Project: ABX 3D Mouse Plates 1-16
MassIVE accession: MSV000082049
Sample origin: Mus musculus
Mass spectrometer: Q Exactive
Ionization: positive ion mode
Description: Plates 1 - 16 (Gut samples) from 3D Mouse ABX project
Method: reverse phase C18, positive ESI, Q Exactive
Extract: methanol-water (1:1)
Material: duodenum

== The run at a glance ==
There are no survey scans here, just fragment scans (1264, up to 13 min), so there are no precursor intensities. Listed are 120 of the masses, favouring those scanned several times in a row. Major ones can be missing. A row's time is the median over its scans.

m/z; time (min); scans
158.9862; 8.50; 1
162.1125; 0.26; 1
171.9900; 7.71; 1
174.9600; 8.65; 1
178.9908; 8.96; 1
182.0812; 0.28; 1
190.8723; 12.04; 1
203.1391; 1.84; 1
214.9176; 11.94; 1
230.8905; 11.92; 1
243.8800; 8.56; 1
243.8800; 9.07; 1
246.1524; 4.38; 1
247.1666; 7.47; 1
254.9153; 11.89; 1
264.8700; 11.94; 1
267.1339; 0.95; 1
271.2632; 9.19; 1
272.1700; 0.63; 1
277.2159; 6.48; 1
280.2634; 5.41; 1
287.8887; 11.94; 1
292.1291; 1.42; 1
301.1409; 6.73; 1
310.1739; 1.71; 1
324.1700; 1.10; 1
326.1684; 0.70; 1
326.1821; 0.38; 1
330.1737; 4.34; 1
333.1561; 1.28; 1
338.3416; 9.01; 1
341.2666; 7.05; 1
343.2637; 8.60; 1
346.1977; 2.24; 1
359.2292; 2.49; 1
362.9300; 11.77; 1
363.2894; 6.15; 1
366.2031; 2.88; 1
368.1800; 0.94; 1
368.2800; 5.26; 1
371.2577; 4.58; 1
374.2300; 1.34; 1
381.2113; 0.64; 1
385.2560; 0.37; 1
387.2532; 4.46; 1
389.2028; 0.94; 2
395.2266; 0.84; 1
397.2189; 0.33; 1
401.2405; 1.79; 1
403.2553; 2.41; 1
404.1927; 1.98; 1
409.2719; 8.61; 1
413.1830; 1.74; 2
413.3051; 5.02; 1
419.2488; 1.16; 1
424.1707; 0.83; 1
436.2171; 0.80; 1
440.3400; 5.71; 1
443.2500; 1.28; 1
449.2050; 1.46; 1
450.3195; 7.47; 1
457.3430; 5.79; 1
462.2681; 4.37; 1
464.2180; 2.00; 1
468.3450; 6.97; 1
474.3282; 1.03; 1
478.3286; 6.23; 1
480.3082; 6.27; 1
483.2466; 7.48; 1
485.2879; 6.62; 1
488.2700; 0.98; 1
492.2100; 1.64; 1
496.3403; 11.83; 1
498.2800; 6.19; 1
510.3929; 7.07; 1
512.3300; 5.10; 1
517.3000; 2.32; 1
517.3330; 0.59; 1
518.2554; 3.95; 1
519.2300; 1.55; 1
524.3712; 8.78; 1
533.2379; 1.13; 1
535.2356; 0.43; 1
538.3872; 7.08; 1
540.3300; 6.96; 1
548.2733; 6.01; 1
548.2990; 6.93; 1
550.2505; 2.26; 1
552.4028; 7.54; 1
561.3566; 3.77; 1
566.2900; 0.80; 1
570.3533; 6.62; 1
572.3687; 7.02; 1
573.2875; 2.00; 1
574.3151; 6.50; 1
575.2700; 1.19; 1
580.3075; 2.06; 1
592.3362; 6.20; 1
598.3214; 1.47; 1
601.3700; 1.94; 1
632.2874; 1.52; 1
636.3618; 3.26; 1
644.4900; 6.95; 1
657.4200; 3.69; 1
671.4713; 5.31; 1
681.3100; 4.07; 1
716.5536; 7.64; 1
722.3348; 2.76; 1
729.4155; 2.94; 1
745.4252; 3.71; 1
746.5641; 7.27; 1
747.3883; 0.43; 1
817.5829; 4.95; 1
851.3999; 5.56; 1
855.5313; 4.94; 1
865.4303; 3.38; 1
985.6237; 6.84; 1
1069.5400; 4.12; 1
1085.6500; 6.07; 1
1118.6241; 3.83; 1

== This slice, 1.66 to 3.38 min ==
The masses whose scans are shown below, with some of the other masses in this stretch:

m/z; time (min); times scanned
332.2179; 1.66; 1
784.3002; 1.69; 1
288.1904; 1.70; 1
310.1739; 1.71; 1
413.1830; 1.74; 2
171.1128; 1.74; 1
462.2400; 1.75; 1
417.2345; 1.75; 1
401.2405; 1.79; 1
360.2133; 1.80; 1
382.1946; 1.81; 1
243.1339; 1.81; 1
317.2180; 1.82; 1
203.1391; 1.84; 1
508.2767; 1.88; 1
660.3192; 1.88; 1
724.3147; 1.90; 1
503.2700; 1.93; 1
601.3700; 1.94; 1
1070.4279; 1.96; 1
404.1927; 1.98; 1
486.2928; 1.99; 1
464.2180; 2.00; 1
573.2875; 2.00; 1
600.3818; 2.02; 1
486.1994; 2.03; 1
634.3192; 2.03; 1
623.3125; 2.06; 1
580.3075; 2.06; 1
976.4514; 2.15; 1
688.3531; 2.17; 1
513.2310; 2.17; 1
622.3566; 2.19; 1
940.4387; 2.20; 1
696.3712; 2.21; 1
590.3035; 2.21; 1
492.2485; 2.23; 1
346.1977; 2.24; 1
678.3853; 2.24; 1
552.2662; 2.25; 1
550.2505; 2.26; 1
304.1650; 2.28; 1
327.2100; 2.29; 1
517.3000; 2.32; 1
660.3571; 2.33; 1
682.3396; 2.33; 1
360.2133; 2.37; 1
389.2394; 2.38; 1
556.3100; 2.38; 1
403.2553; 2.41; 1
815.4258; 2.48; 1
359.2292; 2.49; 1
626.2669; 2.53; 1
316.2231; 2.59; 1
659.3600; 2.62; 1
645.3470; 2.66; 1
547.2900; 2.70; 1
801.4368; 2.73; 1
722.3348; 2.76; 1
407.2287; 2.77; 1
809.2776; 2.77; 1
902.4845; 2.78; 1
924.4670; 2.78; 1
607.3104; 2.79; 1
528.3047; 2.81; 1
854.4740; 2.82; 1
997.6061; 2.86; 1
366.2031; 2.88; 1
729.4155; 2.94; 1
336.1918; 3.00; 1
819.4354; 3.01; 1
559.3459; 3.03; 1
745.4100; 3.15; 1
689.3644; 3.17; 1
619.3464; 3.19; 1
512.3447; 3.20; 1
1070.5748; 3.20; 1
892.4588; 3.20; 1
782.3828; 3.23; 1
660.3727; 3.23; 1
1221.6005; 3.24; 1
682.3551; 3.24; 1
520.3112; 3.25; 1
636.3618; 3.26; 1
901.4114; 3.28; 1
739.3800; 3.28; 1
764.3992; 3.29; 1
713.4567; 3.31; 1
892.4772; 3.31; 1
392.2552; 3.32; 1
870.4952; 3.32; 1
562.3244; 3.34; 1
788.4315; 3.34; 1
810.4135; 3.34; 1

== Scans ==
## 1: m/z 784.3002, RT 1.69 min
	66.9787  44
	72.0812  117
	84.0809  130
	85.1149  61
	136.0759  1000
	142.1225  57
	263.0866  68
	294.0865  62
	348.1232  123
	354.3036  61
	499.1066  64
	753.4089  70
Fragments with one fitting formula: 136.0759 C8H10NO+, 84.0809 C5H10N+, 72.0812 C4H10N+. No confident formula. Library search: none.

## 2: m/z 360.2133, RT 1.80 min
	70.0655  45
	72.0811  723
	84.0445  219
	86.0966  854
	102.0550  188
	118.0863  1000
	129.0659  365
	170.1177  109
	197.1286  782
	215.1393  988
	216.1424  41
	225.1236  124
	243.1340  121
Fragment formulas: 215.1393 C10H19N2O3+, 197.1286 C10H17N2O2+, 129.0659 C5H9N2O2+, 118.0863 C5H12NO2+, 86.0966 C5H12N+, 72.0811 C4H10N+. [M+H]+ of C16H29N3O6; a weak lead is Glu-Ile-Val, CCC(C)C(NC(=O)C(N)CCC(=O)O)C(=O)NC(C(=O)O)C(C)C or something close to it. Confidence 0.52. Class: Polypeptides.
Candidates for C16H29N3O6 [M+H]+, with the chance of each:
Glu-Ile-Val, CCC(C)C(NC(=O)C(N)CCC(=O)O)C(=O)NC(C(=O)O)C(C)C 0.34
Glu-Leu-Val, CC(C)CC(NC(=O)C(N)CCC(=O)O)C(=O)NC(C(=O)O)C(C)C 0.09
not listed 0.57

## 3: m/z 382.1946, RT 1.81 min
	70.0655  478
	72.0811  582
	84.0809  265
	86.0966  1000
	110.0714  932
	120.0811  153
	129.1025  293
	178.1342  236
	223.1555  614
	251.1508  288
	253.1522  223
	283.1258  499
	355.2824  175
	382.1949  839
Elutes with scan 2, and the two masses fit one molecule, C16H29N3O6, as [M+H]+ there and [M+Na]+ here. Neutral losses: C5H7NO3 to 253.1522. [M+Na]+ of C16H29N3O6; a weak lead is Glu-Ile-Val, CCC(C)C(NC(=O)C(N)CCC(=O)O)C(=O)NC(C(=O)O)C(C)C or something close to it. Another ion of the same compound would help confirm this. Confidence 0.51.

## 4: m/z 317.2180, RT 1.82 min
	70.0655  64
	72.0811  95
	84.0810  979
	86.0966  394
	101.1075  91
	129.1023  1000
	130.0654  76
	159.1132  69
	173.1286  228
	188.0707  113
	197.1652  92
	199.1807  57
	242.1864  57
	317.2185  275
Assigned product ions: 86.0966 C5H12N+, 84.0810 C5H10N+. Likely formula C14H28N4O4 ([M+H]+, ion C14H29N4O4+). Confidence 0.98. Class: Polypeptides.

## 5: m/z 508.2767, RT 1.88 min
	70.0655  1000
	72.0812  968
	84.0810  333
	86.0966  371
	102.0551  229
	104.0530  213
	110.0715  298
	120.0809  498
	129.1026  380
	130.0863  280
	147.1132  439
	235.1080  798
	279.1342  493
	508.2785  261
Composition C24H38N5O7+; not identified further. Another ion of the same compound would help confirm this. Confidence 0.93.

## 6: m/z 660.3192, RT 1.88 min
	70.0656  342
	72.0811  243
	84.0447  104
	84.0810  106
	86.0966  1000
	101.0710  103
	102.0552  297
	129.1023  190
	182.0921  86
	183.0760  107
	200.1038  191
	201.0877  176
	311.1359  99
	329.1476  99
Fragment formulas: 200.1038 C8H14N3O3+, 183.0760 C8H11N2O3+, 102.0552 C4H8NO2+, 86.0966 C5H12N+, 72.0811 C4H10N+, 70.0656 C4H8N+. Likely formula C27H45N7O12 ([M+H]+, ion C27H46N7O12+). Confidence 0.93.

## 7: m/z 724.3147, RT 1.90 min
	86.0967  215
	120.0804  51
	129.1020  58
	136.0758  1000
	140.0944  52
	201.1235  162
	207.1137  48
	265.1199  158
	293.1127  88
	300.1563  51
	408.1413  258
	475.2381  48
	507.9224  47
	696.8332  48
Fragment formulas: 408.1413 C18H22N3O8+, 293.1127 C14H17N2O5+, 265.1199 C14H13N6+, 201.1235 C9H17N2O3+, 136.0758 C8H10NO+, 86.0967 C5H12N+. Likely formula C31H45N7O13 ([M+H]+, ion C31H46N7O13+). Confidence 0.94.

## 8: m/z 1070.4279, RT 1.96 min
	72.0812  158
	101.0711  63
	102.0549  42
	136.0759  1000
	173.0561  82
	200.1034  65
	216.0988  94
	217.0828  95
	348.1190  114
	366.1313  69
Fragments with one fitting formula: 173.0561 C6H9N2O4+, 136.0759 C8H10NO+, 101.0711 C4H9N2O+, 72.0812 C4H10N+. No confident formula. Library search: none.

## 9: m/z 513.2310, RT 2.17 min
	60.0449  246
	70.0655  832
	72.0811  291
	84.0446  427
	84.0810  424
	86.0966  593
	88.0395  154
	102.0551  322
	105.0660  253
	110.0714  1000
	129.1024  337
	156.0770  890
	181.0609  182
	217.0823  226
Peaks explained: 156.0770 C6H10N3O2+, 110.0714 C5H8N3+, 86.0966 C5H12N+, 70.0655 C4H8N+. Composition C21H33N6O9+; not identified further. Confidence 0.90. Class: Polypeptides.

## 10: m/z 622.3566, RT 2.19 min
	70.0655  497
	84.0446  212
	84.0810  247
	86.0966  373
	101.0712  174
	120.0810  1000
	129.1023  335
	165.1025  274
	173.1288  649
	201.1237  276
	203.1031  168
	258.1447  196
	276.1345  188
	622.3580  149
Assigned ions: 173.1288 C8H17N2O2+, 120.0810 C8H10N+, 70.0655 C4H8N+. Likely formula C29H47N7O8 ([M+H]+, ion C29H48N7O8+). Confidence 0.94. Class: Polypeptides.
Candidates for C29H47N7O8 [M+H]+, with the chance of each:
CCC(C)C(NC(=O)C(N)CO)C(=O)NC(Cc1ccccc1)C(=O)NC(CCC(N)=O)C(=O)NC(CCCCN)C(=O)O (in silico) 0.19
not listed 0.81

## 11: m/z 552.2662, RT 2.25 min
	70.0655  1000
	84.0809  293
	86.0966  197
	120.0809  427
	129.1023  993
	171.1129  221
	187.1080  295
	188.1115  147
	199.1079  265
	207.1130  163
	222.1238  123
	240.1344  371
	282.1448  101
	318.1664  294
Likely formula C25H37N5O9 ([M+H]+, ion C25H38N5O9+). Confidence 0.89. Class: Polypeptides. This scan alone may not settle the call.
Candidates for C25H37N5O9 [M+H]+, with the chance of each:
CC(O)C(NC(=O)C(NC(=O)C1CCCN1C(=O)C(Cc1ccccc1)NC(=O)C(N)CO)C(C)O)C(=O)O (in silico) 0.15
not listed 0.85

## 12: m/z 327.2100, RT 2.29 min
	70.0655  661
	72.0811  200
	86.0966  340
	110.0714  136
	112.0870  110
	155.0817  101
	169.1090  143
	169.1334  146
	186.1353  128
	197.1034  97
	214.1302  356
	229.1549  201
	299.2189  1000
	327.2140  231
Fragments with one fitting formula: 112.0870 C5H10N3+, 110.0714 C5H8N3+, 86.0966 C5H12N+, 72.0811 C4H10N+, 70.0655 C4H8N+. No confident formula. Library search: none.

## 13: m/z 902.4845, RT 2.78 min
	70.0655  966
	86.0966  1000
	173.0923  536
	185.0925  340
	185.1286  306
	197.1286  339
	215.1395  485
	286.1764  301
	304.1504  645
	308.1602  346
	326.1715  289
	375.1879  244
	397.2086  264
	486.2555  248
Peaks explained: 304.1504 C12H22N3O6+, 86.0966 C5H12N+, 70.0655 C4H8N+. Best ion formula, uncertain: C39H68N9O15+. Confidence 0.66.

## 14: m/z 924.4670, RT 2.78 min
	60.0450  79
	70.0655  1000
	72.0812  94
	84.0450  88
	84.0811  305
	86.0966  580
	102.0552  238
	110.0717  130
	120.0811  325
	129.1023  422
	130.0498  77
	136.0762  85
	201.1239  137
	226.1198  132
Fragments with one fitting formula: 120.0811 C8H10N+, 102.0552 C4H8NO2+, 86.0966 C5H12N+, 84.0811 C5H10N+, 70.0655 C4H8N+. No confident formula. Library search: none.

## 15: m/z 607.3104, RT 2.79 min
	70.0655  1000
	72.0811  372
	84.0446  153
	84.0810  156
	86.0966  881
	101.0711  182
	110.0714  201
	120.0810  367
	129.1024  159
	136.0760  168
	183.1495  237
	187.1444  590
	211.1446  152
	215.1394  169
Likely formula C28H42N6O9 ([M+H]+, ion C28H43N6O9+). This scan alone may not settle the call. Confidence 0.82.
Candidates for C28H42N6O9 [M+H]+, with the chance of each:
CCC(C)C(NC(=O)C(CC(=O)O)NC(=O)C(CC(N)=O)NC(=O)C(NC(=O)C(N)Cc1ccccc1)C(C)C)C(=O)O (in silico) 0.06
CC(C)CC(NC(=O)C(CC(=O)O)NC(=O)C(CC(N)=O)NC(=O)C(NC(=O)C(N)Cc1ccccc1)C(C)C)C(=O)O (in silico) 0.04
not listed 0.90

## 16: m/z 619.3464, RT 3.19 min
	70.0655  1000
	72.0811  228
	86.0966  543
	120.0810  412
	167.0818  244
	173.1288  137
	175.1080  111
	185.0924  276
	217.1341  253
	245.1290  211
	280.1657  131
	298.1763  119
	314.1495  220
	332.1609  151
Fragments: 217.1341 C13H17N2O+, 185.0924 C8H13N2O3+, 167.0818 C8H11N2O2+, 120.0810 C8H10N+, 86.0966 C5H12N+, 70.0655 C4H8N+. Likely formula C30H46N6O8 ([M+H]+, ion C30H47N6O8+). Confidence 0.75.
Candidates for C30H46N6O8 [M+H]+, with the chance of each:
CC(C)CC(NC(=O)C(CO)NC(=O)C1CCCN1C(=O)C(N)Cc1ccccc1)C(=O)NC(C(=O)NCC(=O)O)C(C)C (in silico) 0.10
CCC(C)C(NC(=O)C(CO)NC(=O)C1CCCN1C(=O)C(N)Cc1ccccc1)C(=O)NC(C(=O)NCC(=O)O)C(C)C (in silico) 0.03
not listed 0.87

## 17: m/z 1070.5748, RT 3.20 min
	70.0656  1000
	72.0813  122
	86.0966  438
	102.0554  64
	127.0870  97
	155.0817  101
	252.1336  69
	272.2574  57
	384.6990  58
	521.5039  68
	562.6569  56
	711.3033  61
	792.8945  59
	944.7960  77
Fragments with one fitting formula: 155.0817 C7H11N2O2+, 127.0870 C6H11N2O+, 86.0966 C5H12N+, 72.0813 C4H10N+, 70.0656 C4H8N+. No confident formula. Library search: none.

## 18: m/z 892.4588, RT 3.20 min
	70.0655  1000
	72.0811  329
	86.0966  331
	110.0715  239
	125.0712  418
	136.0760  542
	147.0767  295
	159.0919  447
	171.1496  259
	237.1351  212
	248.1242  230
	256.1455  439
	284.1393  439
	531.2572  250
Assigned product ions: 284.1393 C16H18N3O2+, 159.0919 C10H11N2+, 136.0760 C8H10NO+, 70.0655 C4H8N+. [M+H]+ of C44H61N9O11; a weak lead is CC(C)C(N)C(=O)NC(C(=O)NC(Cc1ccc(O)cc1)C(=O)N1CCCC1C(=O)NC(Cc1c[nH]c2ccccc12)C(=O)NC(C(=O)NC(CCC(N)=O)C(=O)O)C(C)O)C(C)C or something close to it. Confidence 0.58.

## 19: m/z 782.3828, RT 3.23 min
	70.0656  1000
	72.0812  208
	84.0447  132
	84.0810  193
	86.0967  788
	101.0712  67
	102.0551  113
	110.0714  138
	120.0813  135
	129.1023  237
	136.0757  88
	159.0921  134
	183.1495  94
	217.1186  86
Best ion formula, uncertain: C35H53N9NaO10+. Another ion of the same compound would help confirm this. Confidence 0.65.

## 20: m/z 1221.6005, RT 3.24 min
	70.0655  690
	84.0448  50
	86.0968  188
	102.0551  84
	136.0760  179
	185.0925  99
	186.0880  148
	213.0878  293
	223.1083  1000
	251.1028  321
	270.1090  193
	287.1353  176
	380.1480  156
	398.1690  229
Fragments with one fitting formula: 136.0760 C8H10NO+, 102.0551 C4H8NO2+, 86.0968 C5H12N+, 84.0448 C4H6NO+, 70.0655 C4H8N+. No confident formula. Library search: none.

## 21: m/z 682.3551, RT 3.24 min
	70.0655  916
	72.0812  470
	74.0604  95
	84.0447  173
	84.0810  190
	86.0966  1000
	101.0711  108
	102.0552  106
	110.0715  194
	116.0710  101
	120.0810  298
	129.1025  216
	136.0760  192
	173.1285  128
Likely formula C32H49N7O8 ([M+Na]+, ion C32H49N7NaO8+). Another ion of the same compound would help confirm this. Confidence 0.84.

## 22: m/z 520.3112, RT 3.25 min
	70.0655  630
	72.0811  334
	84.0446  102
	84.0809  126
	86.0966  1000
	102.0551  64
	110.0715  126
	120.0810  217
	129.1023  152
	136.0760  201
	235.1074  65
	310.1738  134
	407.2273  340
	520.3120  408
Fragments with one fitting formula: 136.0760 C8H10NO+, 120.0810 C8H10N+, 86.0966 C5H12N+, 72.0811 C4H10N+, 70.0655 C4H8N+. No confident formula. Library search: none.

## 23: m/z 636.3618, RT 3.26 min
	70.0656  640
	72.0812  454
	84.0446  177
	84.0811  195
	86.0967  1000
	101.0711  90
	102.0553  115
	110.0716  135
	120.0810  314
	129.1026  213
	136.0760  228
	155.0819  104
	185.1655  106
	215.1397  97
Likely formula C31H49N5O9 ([M+H]+, ion C31H50N5O9+). This scan alone may not settle the call. Confidence 0.73.

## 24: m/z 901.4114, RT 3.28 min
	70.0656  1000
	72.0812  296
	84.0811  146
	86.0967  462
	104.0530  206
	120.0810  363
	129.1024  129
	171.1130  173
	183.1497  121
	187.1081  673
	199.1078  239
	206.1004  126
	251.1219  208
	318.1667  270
Fragment formulas: 187.1081 C8H15N2O3+, 120.0810 C8H10N+, 86.0967 C5H12N+, 70.0656 C4H8N+. Best ion formula, uncertain: C42H61N8O12S+. Confidence 0.69.
Candidates for C42H60N8O12S [M+H]+, with the chance of each:
CSCCC(N)C(=O)NC(Cc1ccccc1)C(=O)NC(C)C(=O)NC(CO)C(=O)NC(Cc1ccccc1)C(=O)N1CCCC1C(=O)NC(C(=O)NC(C(=O)O)C(C)O)C(C)O (in silico) 0.12
not listed 0.88

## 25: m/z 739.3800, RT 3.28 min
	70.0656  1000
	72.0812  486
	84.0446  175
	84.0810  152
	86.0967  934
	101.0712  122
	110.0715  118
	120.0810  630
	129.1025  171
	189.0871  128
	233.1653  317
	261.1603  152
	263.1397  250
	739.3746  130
Fragments with one fitting formula: 120.0810 C8H10N+, 86.0967 C5H12N+, 84.0446 C4H6NO+, 72.0812 C4H10N+, 70.0656 C4H8N+. Ranked ion formulas (unconfirmed): C40H55N2O11+ 0.11. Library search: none.

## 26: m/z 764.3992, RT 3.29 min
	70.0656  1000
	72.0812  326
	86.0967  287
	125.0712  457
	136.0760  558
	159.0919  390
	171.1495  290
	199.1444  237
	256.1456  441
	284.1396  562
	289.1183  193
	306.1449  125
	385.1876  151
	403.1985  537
Fragments: 284.1396 C16H18N3O2+, 70.0656 C4H8N+. [M+H]+ of C39H53N7O9; probably CC(C)C(N)C(=O)NC(C(=O)NC(Cc1ccc(O)cc1)C(=O)N1CCCC1C(=O)NC(Cc1c[nH]c2ccccc12)C(=O)NC(C(=O)O)C(C)O)C(C)C or a near isomer. Confidence 0.78. Class: Polypeptides.

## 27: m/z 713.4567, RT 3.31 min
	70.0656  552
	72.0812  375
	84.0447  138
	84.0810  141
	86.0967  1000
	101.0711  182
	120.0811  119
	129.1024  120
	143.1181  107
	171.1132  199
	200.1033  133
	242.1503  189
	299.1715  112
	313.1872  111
Fragments: 171.1132 C8H15N2O2+, 86.0967 C5H12N+, 72.0812 C4H10N+, 70.0656 C4H8N+. Best ion formula, uncertain: C33H61N8O9+. Confidence 0.53.

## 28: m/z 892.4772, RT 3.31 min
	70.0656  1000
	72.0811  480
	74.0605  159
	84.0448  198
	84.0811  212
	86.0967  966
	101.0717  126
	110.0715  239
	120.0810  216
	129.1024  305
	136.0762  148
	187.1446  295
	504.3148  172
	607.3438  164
Fragments with one fitting formula: 120.0810 C8H10N+, 110.0715 C5H8N3+, 86.0967 C5H12N+, 72.0811 C4H10N+, 70.0656 C4H8N+. No confident formula. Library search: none.

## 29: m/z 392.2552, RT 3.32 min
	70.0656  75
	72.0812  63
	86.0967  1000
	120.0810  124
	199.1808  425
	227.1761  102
Assigned ions: 199.1808 C11H23N2O+, 120.0810 C8H10N+, 86.0967 C5H12N+. [M+H]+ of C21H33N3O4; a weak lead is Leu-Leu-Phe, CC(C)CC(N)C(=O)NC(CC(C)C)C(=O)NC(Cc1ccccc1)C(=O)O or something close to it. Confidence 0.52. Class: Polypeptides.
Candidates for C21H33N3O4 [M+H]+, with the chance of each:
Leu-Leu-Phe, CC(C)CC(N)C(=O)NC(CC(C)C)C(=O)NC(Cc1ccccc1)C(=O)O 0.21
Ile-Leu-Phe, CCC(C)C(N)C(=O)NC(CC(C)C)C(=O)NC(Cc1ccccc1)C(=O)O 0.05
Leu-Ile-Phe, CCC(C)C(NC(=O)C(N)CC(C)C)C(=O)NC(Cc1ccccc1)C(=O)O 0.05
Ile-Ile-Phe, CCC(C)C(N)C(=O)NC(C(=O)NC(Cc1ccccc1)C(=O)O)C(C)CC 0.04
not listed 0.65

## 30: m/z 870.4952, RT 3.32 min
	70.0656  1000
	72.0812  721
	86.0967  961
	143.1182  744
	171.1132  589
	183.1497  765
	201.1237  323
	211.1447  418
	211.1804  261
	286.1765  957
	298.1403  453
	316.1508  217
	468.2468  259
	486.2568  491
Best ion formula, uncertain: C39H68N9O13+. Another ion of the same compound would help confirm this. Confidence 0.51.

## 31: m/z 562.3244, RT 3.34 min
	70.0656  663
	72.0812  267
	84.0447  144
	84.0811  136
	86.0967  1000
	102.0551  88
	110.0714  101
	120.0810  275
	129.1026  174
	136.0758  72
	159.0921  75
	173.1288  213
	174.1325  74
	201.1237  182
Likely formula C28H43N5O7 ([M+H]+, ion C28H44N5O7+). Confidence 0.90. Class: Polypeptides. This scan alone may not settle the call.
Candidates for C28H43N5O7 [M+H]+, with the chance of each:
CCC(C)C(NC(=O)C(CO)NC(=O)C1CCCN1C(=O)C(N)Cc1ccccc1)C(=O)NC(C(=O)O)C(C)C (in silico) 0.15
not listed 0.85

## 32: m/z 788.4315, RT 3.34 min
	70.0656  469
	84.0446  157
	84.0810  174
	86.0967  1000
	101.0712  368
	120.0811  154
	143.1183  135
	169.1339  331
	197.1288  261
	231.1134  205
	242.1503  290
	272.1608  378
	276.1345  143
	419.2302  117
Assigned product ions: 86.0967 C5H12N+, 70.0656 C4H8N+. Likely formula C37H57N9O10 ([M+H]+, ion C37H58N9O10+). Confidence 0.80. Class: Polypeptides.

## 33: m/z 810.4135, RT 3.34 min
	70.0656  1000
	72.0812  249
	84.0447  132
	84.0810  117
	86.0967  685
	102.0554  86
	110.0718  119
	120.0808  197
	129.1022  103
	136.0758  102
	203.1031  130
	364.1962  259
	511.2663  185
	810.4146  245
Comes out with scan 32, and together they fit one molecule, C37H57N9O10, as [M+H]+ there and [M+Na]+ here. That would make the ion C37H57N9NaO10+.

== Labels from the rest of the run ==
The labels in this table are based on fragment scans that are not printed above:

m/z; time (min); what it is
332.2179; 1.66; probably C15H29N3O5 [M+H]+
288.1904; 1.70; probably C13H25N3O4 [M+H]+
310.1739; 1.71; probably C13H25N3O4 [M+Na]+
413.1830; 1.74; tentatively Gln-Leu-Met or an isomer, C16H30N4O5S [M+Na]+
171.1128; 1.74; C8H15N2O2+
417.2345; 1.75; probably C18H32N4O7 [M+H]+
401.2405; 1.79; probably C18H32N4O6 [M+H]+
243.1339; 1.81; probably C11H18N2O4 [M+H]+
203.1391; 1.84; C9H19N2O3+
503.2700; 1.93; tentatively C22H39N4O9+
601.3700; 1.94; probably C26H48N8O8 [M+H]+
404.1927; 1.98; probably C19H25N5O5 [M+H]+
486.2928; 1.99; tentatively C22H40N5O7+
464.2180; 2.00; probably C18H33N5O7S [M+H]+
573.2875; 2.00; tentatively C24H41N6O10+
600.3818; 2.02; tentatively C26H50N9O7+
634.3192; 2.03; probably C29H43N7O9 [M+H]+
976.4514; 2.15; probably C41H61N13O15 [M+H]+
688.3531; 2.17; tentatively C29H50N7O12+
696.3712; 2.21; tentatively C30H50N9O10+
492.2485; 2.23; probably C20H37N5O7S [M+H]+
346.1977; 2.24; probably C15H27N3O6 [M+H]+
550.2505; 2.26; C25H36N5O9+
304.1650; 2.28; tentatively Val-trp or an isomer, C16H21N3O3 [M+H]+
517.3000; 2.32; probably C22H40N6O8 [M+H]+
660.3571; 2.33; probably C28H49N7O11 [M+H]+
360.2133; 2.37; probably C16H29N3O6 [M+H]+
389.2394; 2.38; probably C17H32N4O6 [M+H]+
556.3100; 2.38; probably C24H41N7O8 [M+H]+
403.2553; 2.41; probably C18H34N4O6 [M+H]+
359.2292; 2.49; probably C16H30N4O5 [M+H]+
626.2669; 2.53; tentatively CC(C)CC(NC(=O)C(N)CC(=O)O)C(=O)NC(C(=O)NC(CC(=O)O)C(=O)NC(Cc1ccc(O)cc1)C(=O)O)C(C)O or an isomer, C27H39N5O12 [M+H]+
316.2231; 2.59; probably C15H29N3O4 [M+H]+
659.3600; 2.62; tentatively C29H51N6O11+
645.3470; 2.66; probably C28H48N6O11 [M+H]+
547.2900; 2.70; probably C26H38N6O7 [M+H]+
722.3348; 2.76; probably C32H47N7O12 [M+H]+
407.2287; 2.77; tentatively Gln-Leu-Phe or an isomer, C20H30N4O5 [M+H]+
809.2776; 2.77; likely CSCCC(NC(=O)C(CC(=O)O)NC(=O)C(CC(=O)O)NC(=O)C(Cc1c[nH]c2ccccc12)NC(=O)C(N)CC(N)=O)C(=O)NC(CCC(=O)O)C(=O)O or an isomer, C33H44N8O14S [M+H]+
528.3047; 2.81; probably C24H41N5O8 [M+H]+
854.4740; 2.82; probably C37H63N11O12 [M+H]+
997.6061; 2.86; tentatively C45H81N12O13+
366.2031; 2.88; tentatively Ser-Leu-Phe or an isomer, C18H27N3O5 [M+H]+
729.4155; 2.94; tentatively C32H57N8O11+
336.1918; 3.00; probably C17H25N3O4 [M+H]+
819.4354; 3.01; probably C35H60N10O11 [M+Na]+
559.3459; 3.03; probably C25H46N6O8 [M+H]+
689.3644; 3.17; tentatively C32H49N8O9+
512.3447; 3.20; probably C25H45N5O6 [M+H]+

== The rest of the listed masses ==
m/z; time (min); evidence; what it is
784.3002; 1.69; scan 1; no label
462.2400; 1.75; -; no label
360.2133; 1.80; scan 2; tentatively Glu-Ile-Val or an isomer, C16H29N3O6 [M+H]+
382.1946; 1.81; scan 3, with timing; probably [M+Na]+ of the molecule that gives 360.2133 (tentatively Glu-Ile-Val or an isomer)
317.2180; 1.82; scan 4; probably C14H28N4O4 [M+H]+
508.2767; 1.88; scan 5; probably C24H38N5O7+
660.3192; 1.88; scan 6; probably C27H45N7O12 [M+H]+
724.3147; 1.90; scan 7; probably C31H45N7O13 [M+H]+
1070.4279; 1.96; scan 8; no label
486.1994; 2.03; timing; probably [M+Na]+ of the molecule that gives 464.2180 (C18H33N5O7S)
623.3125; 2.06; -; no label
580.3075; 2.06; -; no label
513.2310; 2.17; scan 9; C21H33N6O9+
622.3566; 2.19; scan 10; probably C29H47N7O8 [M+H]+
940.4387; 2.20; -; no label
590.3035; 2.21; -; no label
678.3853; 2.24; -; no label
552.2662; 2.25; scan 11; probably C25H37N5O9 [M+H]+
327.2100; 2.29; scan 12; no label
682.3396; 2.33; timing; probably [M+Na]+ of the molecule that gives 660.3571 (C28H49N7O11)
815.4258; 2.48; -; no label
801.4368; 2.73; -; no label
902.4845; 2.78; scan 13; tentatively C39H68N9O15+
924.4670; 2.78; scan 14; no label
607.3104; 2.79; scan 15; probably C28H42N6O9 [M+H]+
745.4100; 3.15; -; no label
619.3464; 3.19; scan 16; probably C30H46N6O8 [M+H]+
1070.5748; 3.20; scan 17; no label
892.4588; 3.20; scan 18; tentatively CC(C)C(N)C(=O)NC(C(=O)NC(Cc1ccc(O)cc1)C(=O)N1CCCC1C(=O)NC(Cc1c[nH]c2ccccc12)C(=O)NC(C(=O)NC(CCC(N)=O)C(=O)O)C(C)O)C(C)C or an isomer, C44H61N9O11 [M+H]+
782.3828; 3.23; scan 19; tentatively C35H53N9NaO10+
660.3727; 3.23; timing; probably [M+H]+ of the molecule that gives 682.3551 (C32H49N7O8)
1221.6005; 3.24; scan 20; no label
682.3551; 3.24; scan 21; probably C32H49N7O8 [M+Na]+
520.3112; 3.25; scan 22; no label
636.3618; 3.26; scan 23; probably C31H49N5O9 [M+H]+
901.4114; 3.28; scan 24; tentatively C42H61N8O12S+
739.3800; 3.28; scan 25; no label
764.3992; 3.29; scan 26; likely CC(C)C(N)C(=O)NC(C(=O)NC(Cc1ccc(O)cc1)C(=O)N1CCCC1C(=O)NC(Cc1c[nH]c2ccccc12)C(=O)NC(C(=O)O)C(C)O)C(C)C or an isomer, C39H53N7O9 [M+H]+
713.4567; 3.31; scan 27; tentatively C33H61N8O9+
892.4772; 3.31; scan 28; no label
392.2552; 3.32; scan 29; tentatively Leu-Leu-Phe or an isomer, C21H33N3O4 [M+H]+
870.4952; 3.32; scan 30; tentatively C39H68N9O13+
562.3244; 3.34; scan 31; probably C28H43N5O7 [M+H]+
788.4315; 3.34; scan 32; probably C37H57N9O10 [M+H]+
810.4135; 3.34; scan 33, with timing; probably [M+Na]+ of the molecule that gives 788.4315 (C37H57N9O10)

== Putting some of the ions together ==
- At 1.80 min, 2 masses probably come from one molecule, tentatively Glu-Ile-Val or an isomer (C16H29N3O6): 360.2133 [M+H]+ and 382.1946 [M+Na]+.
- At 2.00 min, 2 masses probably come from one molecule, C18H33N5O7S: 464.2180 [M+H]+ and 486.1994 [M+Na]+.
- At 2.33 min, 2 masses probably come from one molecule, C28H49N7O11: 660.3571 [M+H]+ and 682.3396 [M+Na]+.
- At 3.24 min, 2 masses probably come from one molecule, C32H49N7O8: 682.3551 [M+Na]+ and 660.3727 [M+H]+.
- At 3.34 min, 2 masses probably come from one molecule, C37H57N9O10: 788.4315 [M+H]+ and 810.4135 [M+Na]+.